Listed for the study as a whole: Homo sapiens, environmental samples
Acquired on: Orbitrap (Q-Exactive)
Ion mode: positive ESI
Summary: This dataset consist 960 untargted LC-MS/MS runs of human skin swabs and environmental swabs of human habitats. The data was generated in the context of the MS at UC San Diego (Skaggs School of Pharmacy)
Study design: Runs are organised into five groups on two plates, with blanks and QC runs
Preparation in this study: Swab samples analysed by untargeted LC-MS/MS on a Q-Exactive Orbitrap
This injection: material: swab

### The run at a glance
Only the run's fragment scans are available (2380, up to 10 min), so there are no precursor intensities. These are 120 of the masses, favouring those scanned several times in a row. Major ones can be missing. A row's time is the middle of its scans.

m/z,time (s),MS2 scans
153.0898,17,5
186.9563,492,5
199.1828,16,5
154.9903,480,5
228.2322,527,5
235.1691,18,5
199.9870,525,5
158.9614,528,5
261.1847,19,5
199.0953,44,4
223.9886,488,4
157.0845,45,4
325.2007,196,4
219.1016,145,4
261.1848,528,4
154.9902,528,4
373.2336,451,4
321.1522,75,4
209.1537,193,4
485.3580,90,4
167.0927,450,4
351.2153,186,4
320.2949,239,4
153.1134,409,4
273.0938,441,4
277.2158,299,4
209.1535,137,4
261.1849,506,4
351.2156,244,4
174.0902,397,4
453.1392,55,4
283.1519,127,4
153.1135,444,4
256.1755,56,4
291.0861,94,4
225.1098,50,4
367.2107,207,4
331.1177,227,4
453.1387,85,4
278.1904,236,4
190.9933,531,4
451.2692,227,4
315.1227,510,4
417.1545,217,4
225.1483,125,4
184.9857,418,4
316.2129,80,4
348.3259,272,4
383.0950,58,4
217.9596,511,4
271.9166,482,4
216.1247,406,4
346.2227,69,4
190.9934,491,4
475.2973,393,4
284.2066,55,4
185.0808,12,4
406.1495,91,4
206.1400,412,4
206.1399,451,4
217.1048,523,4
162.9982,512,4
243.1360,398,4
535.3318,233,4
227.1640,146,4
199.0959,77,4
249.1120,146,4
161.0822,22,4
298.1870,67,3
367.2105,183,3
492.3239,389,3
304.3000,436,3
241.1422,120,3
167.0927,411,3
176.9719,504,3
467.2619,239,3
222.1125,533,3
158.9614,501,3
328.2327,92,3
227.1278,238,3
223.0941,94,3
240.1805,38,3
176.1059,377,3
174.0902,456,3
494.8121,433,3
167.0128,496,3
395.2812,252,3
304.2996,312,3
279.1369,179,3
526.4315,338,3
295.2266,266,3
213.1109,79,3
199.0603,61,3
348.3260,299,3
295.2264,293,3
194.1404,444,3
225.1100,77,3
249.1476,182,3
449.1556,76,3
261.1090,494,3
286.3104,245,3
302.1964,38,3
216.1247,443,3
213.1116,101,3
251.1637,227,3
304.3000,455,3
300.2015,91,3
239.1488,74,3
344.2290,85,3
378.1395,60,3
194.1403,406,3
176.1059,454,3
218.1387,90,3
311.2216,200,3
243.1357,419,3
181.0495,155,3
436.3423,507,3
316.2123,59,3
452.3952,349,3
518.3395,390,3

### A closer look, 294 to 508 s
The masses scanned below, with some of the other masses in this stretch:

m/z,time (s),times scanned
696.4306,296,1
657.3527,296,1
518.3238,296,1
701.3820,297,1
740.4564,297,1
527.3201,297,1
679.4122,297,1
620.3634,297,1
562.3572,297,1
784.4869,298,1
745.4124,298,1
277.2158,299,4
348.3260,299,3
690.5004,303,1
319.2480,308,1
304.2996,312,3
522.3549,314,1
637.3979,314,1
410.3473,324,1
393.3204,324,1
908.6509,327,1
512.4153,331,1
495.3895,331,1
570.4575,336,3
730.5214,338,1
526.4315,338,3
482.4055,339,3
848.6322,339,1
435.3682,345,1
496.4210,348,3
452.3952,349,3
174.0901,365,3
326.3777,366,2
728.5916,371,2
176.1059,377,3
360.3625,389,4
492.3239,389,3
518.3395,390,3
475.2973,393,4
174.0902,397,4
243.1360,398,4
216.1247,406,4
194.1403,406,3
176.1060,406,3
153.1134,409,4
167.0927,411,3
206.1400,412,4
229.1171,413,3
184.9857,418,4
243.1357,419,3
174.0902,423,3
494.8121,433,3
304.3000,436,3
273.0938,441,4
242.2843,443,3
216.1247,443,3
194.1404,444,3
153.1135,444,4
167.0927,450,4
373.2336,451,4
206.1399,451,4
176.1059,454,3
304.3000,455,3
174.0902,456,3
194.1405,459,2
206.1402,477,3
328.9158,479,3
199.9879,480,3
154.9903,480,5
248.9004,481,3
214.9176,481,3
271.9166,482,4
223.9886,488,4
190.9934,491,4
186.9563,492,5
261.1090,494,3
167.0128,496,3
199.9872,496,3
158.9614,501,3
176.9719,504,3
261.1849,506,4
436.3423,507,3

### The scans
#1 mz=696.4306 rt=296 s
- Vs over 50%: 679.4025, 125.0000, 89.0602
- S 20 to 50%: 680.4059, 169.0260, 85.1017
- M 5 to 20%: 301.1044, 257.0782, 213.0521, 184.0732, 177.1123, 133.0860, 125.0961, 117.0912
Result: Small ions: 133.0860 C6H13O3+, 117.0912 C6H13O2+, 89.0602 C4H9O2+, 85.1017 C6H13+. Often a marker: 133.0860 (polyethylene glycol unit), 89.0602 (polyethylene glycol unit); isomers are possible.

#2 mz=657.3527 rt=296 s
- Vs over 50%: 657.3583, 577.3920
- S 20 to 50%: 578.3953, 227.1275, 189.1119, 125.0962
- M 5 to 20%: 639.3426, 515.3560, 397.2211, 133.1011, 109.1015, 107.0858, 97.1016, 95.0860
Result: Neutral losses: H2O to 639.3426. Small ions: 133.1011 C10H13+, 109.1015 C8H13+, 107.0858 C8H11+, 97.1016 C7H13+, 95.0860 C7H11+. Formula candidates: C37H54O8P+ 0.42.

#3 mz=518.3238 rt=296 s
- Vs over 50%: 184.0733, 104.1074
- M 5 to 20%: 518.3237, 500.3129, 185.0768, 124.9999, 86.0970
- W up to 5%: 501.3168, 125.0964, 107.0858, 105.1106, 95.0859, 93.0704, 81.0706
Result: Lipid: LPC 18:3 (C26H48NO7P, [M+H]+).
Fragment ions: 518.3237 precursor; 500.3129 C26H47NO6P+ loss of H2O; 184.0733 C5H15NO4P+; 124.9999 C2H6O4P+; 104.1074 C5H14NO+; 86.0970 C5H12N+

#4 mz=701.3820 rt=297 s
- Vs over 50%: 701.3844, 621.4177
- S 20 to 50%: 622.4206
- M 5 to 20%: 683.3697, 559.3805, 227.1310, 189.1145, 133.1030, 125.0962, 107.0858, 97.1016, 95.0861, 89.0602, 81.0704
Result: Best formula C33H50FN10O4P as [M+H]+; not identified further.
Fragment ions: 701.3844 precursor; 683.3697 C33H49FN10O3P+ loss of H2O; 621.4177 C33H50FN10O+ loss of HPO3; 133.1030 C7H14FO+; 107.0858 C8H11+; 97.1016 C7H13+; 95.0861 C7H11+; 81.0704 C6H9+

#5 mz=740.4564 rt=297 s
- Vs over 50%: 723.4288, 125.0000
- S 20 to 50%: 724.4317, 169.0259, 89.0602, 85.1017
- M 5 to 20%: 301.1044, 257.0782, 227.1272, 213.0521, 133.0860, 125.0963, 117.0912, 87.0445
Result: Neutral losses: NH3 to 723.4288. Small ions: 133.0860 C6H13O3+, 117.0912 C6H13O2+, 89.0602 C4H9O2+, 87.0445 C4H7O2+, 85.1017 C6H13+. Often a marker: 133.0860 (polyethylene glycol unit), 89.0602 (polyethylene glycol unit); isomers are possible. Formula candidates: C37H67NNaO12+ 0.33.

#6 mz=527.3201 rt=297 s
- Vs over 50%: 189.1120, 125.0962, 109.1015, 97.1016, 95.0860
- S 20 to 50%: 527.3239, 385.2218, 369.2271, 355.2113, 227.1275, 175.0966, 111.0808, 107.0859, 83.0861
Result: Small ions: 111.0808 C7H11O+, 109.1015 C8H13+, 107.0859 C8H11+, 97.1016 C7H13+, 95.0860 C7H11+, 83.0861 C6H11+. Formula candidates: C28H47O9+ 0.44.

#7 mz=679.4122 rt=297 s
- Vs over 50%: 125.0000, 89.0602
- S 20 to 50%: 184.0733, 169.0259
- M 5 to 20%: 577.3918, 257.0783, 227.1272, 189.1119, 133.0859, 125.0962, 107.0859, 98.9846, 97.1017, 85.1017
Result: Small ions: 133.0859 C6H13O3+, 107.0859 C8H11+, 97.1017 C7H13+, 89.0602 C4H9O2+, 85.1017 C6H13+. Often a marker: 133.0859 (polyethylene glycol unit), 89.0602 (polyethylene glycol unit); isomers are possible.

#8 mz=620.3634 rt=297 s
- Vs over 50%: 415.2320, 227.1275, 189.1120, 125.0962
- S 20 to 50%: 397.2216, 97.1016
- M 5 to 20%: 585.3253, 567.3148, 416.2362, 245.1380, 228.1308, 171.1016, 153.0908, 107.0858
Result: Best ion formula, uncertain: C30H54NO12+.
Fragment ions: 585.3253 C30H49O11+ loss of H2O + NH3; 567.3148 C30H47O10+ loss of 2 H2O + NH3; 415.2320 C21H35O8+; 397.2216 C21H33O7+; 245.1380 C12H21O5+; 227.1275 C12H19O4+; 189.1120 C9H17O4+; 171.1016 C9H15O3+; 153.0908 C9H13O2+; 107.0858 C8H11+; 97.1016 C7H13+

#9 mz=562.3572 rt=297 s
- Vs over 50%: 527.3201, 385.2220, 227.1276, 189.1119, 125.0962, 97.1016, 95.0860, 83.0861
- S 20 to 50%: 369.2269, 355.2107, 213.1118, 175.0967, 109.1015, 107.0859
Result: Best ion formula, uncertain: C28H52NO10+.
Fragment ions: 527.3201 C28H47O9+ loss of H2O + NH3; 385.2220 C20H33O7+ loss of C8H19NO3; 369.2269 C20H33O6+ loss of C8H19NO4; 355.2107 C19H31O6+; 227.1276 C12H19O4+; 213.1118 C11H17O4+; 189.1119 C9H17O4+; 175.0967 C8H15O4+; 109.1015 C8H13+; 107.0859 C8H11+; 97.1016 C7H13+; 95.0860 C7H11+; 83.0861 C6H11+

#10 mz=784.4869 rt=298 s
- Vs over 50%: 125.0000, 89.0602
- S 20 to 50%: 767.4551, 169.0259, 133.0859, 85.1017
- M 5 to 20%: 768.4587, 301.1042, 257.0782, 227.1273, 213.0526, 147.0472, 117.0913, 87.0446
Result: Small ions: 133.0859 C6H13O3+, 117.0913 C6H13O2+, 89.0602 C4H9O2+, 87.0446 C4H7O2+, 85.1017 C6H13+. Often a marker: 133.0859 (polyethylene glycol unit), 89.0602 (polyethylene glycol unit); isomers are possible.

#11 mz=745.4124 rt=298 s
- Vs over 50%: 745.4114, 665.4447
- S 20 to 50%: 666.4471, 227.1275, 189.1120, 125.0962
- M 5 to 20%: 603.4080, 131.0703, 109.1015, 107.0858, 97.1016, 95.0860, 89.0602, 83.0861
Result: Small ions: 109.1015 C8H13+, 107.0858 C8H11+, 97.1016 C7H13+, 95.0860 C7H11+, 89.0602 C4H9O2+, 83.0861 C6H11+. Often a marker: 89.0602 (polyethylene glycol unit); isomers are possible. Formula candidates: C41H61O12+ 0.10.

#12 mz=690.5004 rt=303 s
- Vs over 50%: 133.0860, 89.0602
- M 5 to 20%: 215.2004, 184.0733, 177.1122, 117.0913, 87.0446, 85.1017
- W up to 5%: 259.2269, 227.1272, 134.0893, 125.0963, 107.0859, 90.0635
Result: Likely formula C33H68O13 ([M+NH4]+, ion C33H72NO13+). Estimated probability 0.95. Likely class: Organooxygen compounds.
Structure candidates for C33H68O13 [M+NH4]+, most likely first: 0.49 CCCCCCCCCOCCOCCOCCOCCOCCOCCOCCOCCOCCOCCOCCOCCO; 0.51 something else
Fragment ions: 259.2269 C15H31O3+; 227.1272 C12H19O4+; 215.2004 C13H27O2+; 177.1122 C8H17O4+; 133.0860 C6H13O3+; 117.0913 C6H13O2+; 107.0859 C8H11+; 89.0602 C4H9O2+; 87.0446 C4H7O2+; 85.1017 C6H13+

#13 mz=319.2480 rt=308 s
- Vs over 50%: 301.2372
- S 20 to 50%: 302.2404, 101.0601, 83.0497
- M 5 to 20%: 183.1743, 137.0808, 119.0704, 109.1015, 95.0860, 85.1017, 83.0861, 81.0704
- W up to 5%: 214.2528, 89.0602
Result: Likely formula C17H34O5 ([M+H]+, ion C17H35O5+). Estimated probability 0.99. Likely class: Fatty Acyls.
Structure candidates for C17H34O5 [M+H]+, most likely first: 0.33 [3-hydroxy-2,2-bis(hydroxymethyl)propyl] dodecanoate, CCCCCCCCCCCC(=O)OCC(CO)(CO)CO; 0.67 something else
Fragment ions: 301.2372 C17H33O4+ loss of H2O; 183.1743 C12H23O+ loss of C5H12O4; 137.0808 C5H13O4+ loss of C12H22O; 119.0704 C5H11O3+; 109.1015 C8H13+; 101.0601 C5H9O2+; 95.0860 C7H11+; 85.1017 C6H13+; 83.0861 C6H11+; 83.0497 C5H7O+; 81.0704 C6H9+

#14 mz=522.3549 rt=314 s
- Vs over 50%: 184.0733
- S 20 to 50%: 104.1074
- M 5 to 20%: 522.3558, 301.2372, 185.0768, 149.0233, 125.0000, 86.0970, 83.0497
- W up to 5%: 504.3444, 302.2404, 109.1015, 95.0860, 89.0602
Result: LPC 18:1, C26H52NO7P, [M+H]+; lysophosphatidylcholine by its class-specific fragments.
Fragment ions: 522.3558 precursor; 301.2372 C17H33O4+; 184.0733 C5H15NO4P+; 149.0233 C8H5O3+; 125.0000 C2H6O4P+; 104.1074 C5H14NO+; 86.0970 C5H12N+; 83.0497 C5H7O+

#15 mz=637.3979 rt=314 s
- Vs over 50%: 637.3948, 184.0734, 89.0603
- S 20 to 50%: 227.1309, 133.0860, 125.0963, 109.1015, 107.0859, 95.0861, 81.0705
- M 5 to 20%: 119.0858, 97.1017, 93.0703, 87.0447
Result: Small ions: 133.0860 C6H13O3+, 119.0858 C9H11+, 109.1015 C8H13+, 107.0859 C8H11+, 97.1017 C7H13+, 95.0861 C7H11+, 93.0703 C7H9+, 89.0603 C4H9O2+, 87.0447 C4H7O2+, 81.0705 C6H9+. Often a marker: 133.0860 (polyethylene glycol unit), 89.0603 (polyethylene glycol unit); isomers are possible.

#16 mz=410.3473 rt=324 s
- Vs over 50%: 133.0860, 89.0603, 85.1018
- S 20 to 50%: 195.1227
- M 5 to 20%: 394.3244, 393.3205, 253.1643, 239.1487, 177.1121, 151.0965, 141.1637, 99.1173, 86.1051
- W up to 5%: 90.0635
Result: Likely formula C21H44O6 ([M+NH4]+, ion C21H48NO6+). Estimated probability 0.99. Likely class: Organooxygen compounds.
Structure candidates for C21H44O6 [M+NH4]+, most likely first: 0.11 2-[2-[2-[2-(2-undecoxyethoxy)ethoxy]ethoxy]ethoxy]ethanol, CCCCCCCCCCCOCCOCCOCCOCCOCCO; 0.06 CCCCCCCCCCOCC(C)OCCOCCOCCOCCO (in silico); 0.05 CCCCCCCCCCOCCCOCCOCCOCCOCCO (in silico); 0.78 something else
Fragment ions: 393.3205 C21H45O6+ loss of NH3; 253.1643 C11H25O6+ loss of C10H23N; 239.1487 C10H23O6+ loss of C11H25N; 195.1227 C8H19O5+; 151.0965 C6H15O4+; 141.1637 C10H21+; 99.1173 C7H15+; 85.1018 C6H13+

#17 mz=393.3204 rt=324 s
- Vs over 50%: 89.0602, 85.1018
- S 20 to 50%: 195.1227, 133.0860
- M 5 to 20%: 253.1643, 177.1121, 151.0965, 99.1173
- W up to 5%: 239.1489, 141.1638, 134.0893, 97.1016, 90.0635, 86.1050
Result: Appears at about the same time as scan 16, and together they fit one molecule, C21H44O6, as [M+NH4]+ there and [M+H]+ here. [M+H]+ of C21H44O6; a weak lead is 2-[2-[2-[2-(2-undecoxyethoxy)ethoxy]ethoxy]ethoxy]ethanol, CCCCCCCCCCCOCCOCCOCCOCCOCCO or something close to it. Estimated probability 0.51. Likely class: Organooxygen compounds.
Fragment ions: 253.1643 C11H25O6+ loss of C10H20; 239.1489 C10H23O6+ loss of C11H22; 195.1227 C8H19O5+ loss of C13H26O; 151.0965 C6H15O4+; 99.1173 C7H15+; 85.1018 C6H13+

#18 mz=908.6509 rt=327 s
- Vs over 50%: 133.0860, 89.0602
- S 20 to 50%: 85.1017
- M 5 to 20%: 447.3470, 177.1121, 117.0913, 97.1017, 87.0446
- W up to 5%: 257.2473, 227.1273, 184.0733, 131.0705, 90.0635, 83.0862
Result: Likely formula C44H90O17 ([M+NH4]+, ion C44H94NO17+). Estimated probability 0.94. Likely class: Organooxygen compounds.
Fragment ions: 447.3470 C28H47O4+; 257.2473 C16H33O2+; 177.1121 C8H17O4+; 133.0860 C6H13O3+; 131.0705 C6H11O3+; 117.0913 C6H13O2+; 97.1017 C7H13+; 89.0602 C4H9O2+; 87.0446 C4H7O2+; 85.1017 C6H13+; 83.0862 C6H11+

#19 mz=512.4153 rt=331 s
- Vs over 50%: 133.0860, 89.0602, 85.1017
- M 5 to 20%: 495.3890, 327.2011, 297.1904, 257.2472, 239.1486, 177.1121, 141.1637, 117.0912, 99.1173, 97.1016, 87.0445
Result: [M+NH4]+ of C26H54O8; a weak lead is Dodecylheptaglycol, CCCCCCCCCCCCOCCOCCOCCOCCOCCOCCOCCO or something close to it. Estimated probability 0.69. Likely class: Organooxygen compounds.
Fragment ions: 495.3890 C26H55O8+ loss of NH3; 327.2011 C14H31O8+ loss of C12H27N; 297.1904 C13H29O7+; 257.2472 C16H33O2+; 239.1486 C10H23O6+; 177.1121 C8H17O4+; 141.1637 C10H21+; 133.0860 C6H13O3+; 117.0912 C6H13O2+; 99.1173 C7H15+; 97.1016 C7H13+; 89.0602 C4H9O2+; 87.0445 C4H7O2+; 85.1017 C6H13+

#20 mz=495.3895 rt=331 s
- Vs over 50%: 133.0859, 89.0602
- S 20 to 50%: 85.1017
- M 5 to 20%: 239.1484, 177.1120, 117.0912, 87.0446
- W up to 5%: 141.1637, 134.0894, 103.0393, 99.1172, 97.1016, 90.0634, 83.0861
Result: Appears at about the same time as scan 19, and together they fit one molecule, C26H54O8, as [M+NH4]+ there and [M+H]+ here. So this ion is probably C26H55O8+.
Fragment ions: 239.1484 C10H23O6+; 177.1120 C8H17O4+; 133.0859 C6H13O3+; 117.0912 C6H13O2+; 99.1172 C7H15+; 97.1016 C7H13+; 89.0602 C4H9O2+; 87.0446 C4H7O2+; 85.1017 C6H13+; 83.0861 C6H11+

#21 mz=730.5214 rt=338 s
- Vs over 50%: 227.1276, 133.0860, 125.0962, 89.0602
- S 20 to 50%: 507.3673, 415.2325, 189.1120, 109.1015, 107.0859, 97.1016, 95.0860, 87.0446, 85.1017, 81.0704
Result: Small ions: 133.0860 C6H13O3+, 109.1015 C8H13+, 107.0859 C8H11+, 97.1016 C7H13+, 95.0860 C7H11+, 89.0602 C4H9O2+, 87.0446 C4H7O2+, 85.1017 C6H13+, 81.0704 C6H9+. Often a marker: 133.0860 (polyethylene glycol unit), 89.0602 (polyethylene glycol unit); isomers are possible.

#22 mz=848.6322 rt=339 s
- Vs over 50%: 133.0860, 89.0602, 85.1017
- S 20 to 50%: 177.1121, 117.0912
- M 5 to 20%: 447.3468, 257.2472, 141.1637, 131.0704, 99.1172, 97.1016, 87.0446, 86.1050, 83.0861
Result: Likely formula C42H86O15 ([M+NH4]+, ion C42H90NO15+). Estimated probability 0.92. Likely class: Organooxygen compounds.
Structure candidates for C42H86O15 [M+NH4]+, most likely first: 0.22 CCCCCCCCCCOCC(C)OCC(C)OCC(C)OCC(C)OCCOCCOCCOCCOCCOCCOCCOCCOCCOCCO (in silico); 0.78 something else
Fragment ions: 447.3468 C28H47O4+; 257.2472 C16H33O2+; 177.1121 C8H17O4+; 141.1637 C10H21+; 133.0860 C6H13O3+; 131.0704 C6H11O3+; 117.0912 C6H13O2+; 99.1172 C7H15+; 97.1016 C7H13+; 89.0602 C4H9O2+; 87.0446 C4H7O2+; 85.1017 C6H13+; 83.0861 C6H11+

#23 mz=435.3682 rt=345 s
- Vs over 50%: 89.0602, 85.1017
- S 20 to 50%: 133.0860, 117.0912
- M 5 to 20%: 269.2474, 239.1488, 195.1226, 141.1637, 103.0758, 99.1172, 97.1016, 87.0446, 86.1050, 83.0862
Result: Likely formula C24H50O6 ([M+H]+, ion C24H51O6+). Estimated probability 0.95. Likely class: Organooxygen compounds.
Structure candidates for C24H50O6 [M+H]+, most likely first: 0.16 CCCCCCCCCCCCOCC(C)OCC(C)OCCOCCOCCO; 0.13 CCCCCCCCCCCCCCOCCOCCOCCOCCOCCO; 0.05 CCCCCCCCCCOCC(C)OCC(C)OCC(C)OCC(C)OCCO (in silico); 0.66 something else
Fragment ions: 239.1488 C10H23O6+ loss of C14H28; 195.1226 C8H19O5+; 141.1637 C10H21+; 117.0912 C6H13O2+; 103.0758 C5H11O2+; 99.1172 C7H15+; 97.1016 C7H13+; 87.0446 C4H7O2+; 85.1017 C6H13+; 83.0862 C6H11+

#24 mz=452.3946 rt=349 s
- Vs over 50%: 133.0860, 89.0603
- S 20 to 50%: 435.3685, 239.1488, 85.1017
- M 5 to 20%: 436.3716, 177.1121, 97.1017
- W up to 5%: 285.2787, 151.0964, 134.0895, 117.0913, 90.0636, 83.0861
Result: Appears at about the same time as scan 23, and together they fit one molecule, C24H50O6, as [M+H]+ there and [M+NH4]+ here. [M+NH4]+ of C24H50O6; a weak lead is CCCCCCCCCCCCCCOCCOCCOCCOCCOCCO or something close to it. Estimated probability 0.54. Likely class: Organooxygen compounds.
Fragment ions: 435.3685 C24H51O6+ loss of NH3; 239.1488 C10H23O6+; 151.0964 C6H15O4+; 117.0913 C6H13O2+; 97.1017 C7H13+; 85.1017 C6H13+; 83.0861 C6H11+

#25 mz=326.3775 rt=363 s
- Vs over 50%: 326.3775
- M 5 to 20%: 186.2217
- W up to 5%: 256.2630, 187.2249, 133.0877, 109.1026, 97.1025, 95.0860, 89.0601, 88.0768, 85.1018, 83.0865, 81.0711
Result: Ion formula C22H48N+; adduct and structure open. Estimated probability 0.99. Likely class: Organonitrogen compounds.
Fragment ions: 326.3775 precursor; 186.2217 C12H28N+ loss of C10H20; 85.1018 C6H13+; 83.0865 C6H11+

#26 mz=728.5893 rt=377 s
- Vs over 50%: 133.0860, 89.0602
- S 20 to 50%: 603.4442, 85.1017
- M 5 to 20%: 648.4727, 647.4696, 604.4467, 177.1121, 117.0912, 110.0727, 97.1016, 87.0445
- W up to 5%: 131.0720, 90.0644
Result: Likely formula C38H78O11 ([M+NH4]+, ion C38H82NO11+). Estimated probability 0.95. Likely class: Organooxygen compounds.
Structure candidates for C38H78O11 [M+NH4]+, most likely first: 0.52 CCCCCCCCCCCCCCCCCCOCCOCCOCCOCCOCCOCCOCCOCCOCCOCCO; 0.48 something else
Fragment ions: 117.0912 C6H13O2+; 97.1016 C7H13+; 87.0445 C4H7O2+; 85.1017 C6H13+

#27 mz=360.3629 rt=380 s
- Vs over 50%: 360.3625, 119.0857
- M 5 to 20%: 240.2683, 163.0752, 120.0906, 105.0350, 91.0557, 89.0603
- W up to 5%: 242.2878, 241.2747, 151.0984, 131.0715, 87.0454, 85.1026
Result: Likely formula C25H46N ([M]+, ion C25H46N+). Estimated probability 0.91. Likely class: Benzene and substituted derivatives. This scan alone may not settle the call.
Structure candidates for C25H46N [M]+, most likely first: 0.42 (4-ethylphenyl)methyl-dimethyl-tetradecylazanium, CCCCCCCCCCCCCC[N+](C)(C)Cc1ccc(CC)cc1; 0.58 something else
Fragment ions: 360.3625 precursor; 240.2683 C16H34N+ loss of C9H12; 119.0857 C9H11+

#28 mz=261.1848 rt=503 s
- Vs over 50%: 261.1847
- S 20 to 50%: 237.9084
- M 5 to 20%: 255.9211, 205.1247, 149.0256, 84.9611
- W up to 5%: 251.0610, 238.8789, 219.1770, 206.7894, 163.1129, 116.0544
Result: Best ion formula, uncertain: C17H25O2+. This spectrum alone may not be enough to confirm it.

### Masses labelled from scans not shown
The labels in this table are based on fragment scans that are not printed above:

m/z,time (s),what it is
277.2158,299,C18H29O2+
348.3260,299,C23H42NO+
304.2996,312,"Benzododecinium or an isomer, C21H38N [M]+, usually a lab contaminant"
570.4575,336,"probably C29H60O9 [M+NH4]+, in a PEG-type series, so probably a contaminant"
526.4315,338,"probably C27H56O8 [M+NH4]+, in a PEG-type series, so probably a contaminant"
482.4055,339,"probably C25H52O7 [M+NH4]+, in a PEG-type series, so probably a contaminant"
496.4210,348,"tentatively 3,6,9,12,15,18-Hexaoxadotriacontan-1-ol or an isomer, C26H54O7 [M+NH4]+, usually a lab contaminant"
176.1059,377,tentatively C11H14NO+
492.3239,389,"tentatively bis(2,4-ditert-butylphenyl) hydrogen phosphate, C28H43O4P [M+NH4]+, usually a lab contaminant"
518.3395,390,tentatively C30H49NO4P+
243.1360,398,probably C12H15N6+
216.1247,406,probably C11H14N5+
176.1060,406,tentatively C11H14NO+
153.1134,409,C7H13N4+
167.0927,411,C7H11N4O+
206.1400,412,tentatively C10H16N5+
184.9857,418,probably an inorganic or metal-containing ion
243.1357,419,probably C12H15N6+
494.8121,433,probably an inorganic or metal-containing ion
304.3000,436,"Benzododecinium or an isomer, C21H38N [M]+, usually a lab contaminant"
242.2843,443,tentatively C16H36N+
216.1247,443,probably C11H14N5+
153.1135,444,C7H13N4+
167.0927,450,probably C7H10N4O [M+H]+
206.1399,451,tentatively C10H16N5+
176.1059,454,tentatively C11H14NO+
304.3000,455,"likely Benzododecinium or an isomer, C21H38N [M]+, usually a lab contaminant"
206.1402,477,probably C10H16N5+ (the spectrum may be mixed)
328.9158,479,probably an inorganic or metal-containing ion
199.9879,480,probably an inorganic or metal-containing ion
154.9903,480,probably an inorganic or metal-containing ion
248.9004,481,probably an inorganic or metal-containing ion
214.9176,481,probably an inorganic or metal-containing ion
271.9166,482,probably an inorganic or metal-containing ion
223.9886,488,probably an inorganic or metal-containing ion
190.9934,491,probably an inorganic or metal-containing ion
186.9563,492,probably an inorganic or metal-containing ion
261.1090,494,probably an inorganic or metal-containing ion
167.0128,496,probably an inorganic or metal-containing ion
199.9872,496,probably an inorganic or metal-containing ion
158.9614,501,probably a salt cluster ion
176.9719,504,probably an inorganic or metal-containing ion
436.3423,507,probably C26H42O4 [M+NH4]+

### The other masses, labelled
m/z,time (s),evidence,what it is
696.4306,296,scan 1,unknown
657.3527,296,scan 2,unknown
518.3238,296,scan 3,"LPC 18:3, C26H48NO7P [M+H]+"
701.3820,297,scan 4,probably C33H50FN10O4P [M+H]+
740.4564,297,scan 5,unknown
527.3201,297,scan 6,unknown
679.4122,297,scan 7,unknown
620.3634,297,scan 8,tentatively C30H54NO12+
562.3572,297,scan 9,tentatively C28H52NO10+
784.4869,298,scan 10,unknown
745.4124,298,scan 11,unknown
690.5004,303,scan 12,"probably C33H68O13 [M+NH4]+, in a PEG-type series, so probably a contaminant"
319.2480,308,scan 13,probably C17H34O5 [M+H]+
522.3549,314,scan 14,"LPC 18:1, C26H52NO7P [M+H]+"
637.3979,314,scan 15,unknown
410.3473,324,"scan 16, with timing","probably [M+NH4]+ of the molecule that gives 393.3204 (C21H44O6), usually a lab contaminant"
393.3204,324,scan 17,"tentatively 2-[2-[2-[2-(2-undecoxyethoxy)ethoxy]ethoxy]ethoxy]ethanol or an isomer, C21H44O6 [M+H]+, usually a lab contaminant"
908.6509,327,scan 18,probably C44H90O17 [M+NH4]+
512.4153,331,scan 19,"tentatively Dodecylheptaglycol or an isomer, C26H54O8 [M+NH4]+, usually a lab contaminant"
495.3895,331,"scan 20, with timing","probably [M+H]+ of the molecule that gives 512.4153 (tentatively Dodecylheptaglycol or an isomer), usually a lab contaminant"
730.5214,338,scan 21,unknown
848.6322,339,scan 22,"probably C42H86O15 [M+NH4]+, in a PEG-type series, so probably a contaminant"
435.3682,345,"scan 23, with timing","probably [M+H]+ of the molecule that gives 452.3952 (tentatively CCCCCCCCCCCCCCOCCOCCOCCOCCOCCO or an isomer), usually a lab contaminant"
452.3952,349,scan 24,"tentatively CCCCCCCCCCCCCCOCCOCCOCCOCCOCCO or an isomer, C24H50O6 [M+NH4]+, usually a lab contaminant"
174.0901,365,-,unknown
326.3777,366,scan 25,C22H48N+
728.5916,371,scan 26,probably C38H78O11 [M+NH4]+
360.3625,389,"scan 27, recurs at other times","probably C25H46N [M]+ (perhaps background, or a peak's tail)"
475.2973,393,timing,"probably [M+H]+ of the molecule that gives 492.3239 (C28H43O4P), usually a lab contaminant"
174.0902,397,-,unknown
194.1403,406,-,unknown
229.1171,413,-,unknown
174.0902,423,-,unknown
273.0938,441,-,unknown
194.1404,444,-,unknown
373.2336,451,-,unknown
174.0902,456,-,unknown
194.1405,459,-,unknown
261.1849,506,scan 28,tentatively C17H25O2+

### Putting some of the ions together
- At 324 s, 2 masses probably come from one molecule, tentatively 2-[2-[2-[2-(2-undecoxyethoxy)ethoxy]ethoxy]ethoxy]ethanol or an isomer (C21H44O6), usually a lab contaminant: 393.3204 [M+H]+ and 410.3473 [M+NH4]+.
- At 331 s, 2 masses probably come from one molecule, tentatively Dodecylheptaglycol or an isomer (C26H54O8), usually a lab contaminant: 512.4153 [M+NH4]+ and 495.3895 [M+H]+.
- At 349 s, 2 masses probably come from one molecule, tentatively CCCCCCCCCCCCCCOCCOCCOCCOCCOCCO or an isomer (C24H50O6), usually a lab contaminant: 452.3952 [M+NH4]+ and 435.3682 [M+H]+.
- At 389 s, 2 masses probably come from one molecule, tentatively bis(2,4-ditert-butylphenyl) hydrogen phosphate (C28H43O4P), usually a lab contaminant: 492.3239 [M+NH4]+ and 475.2973 [M+H]+.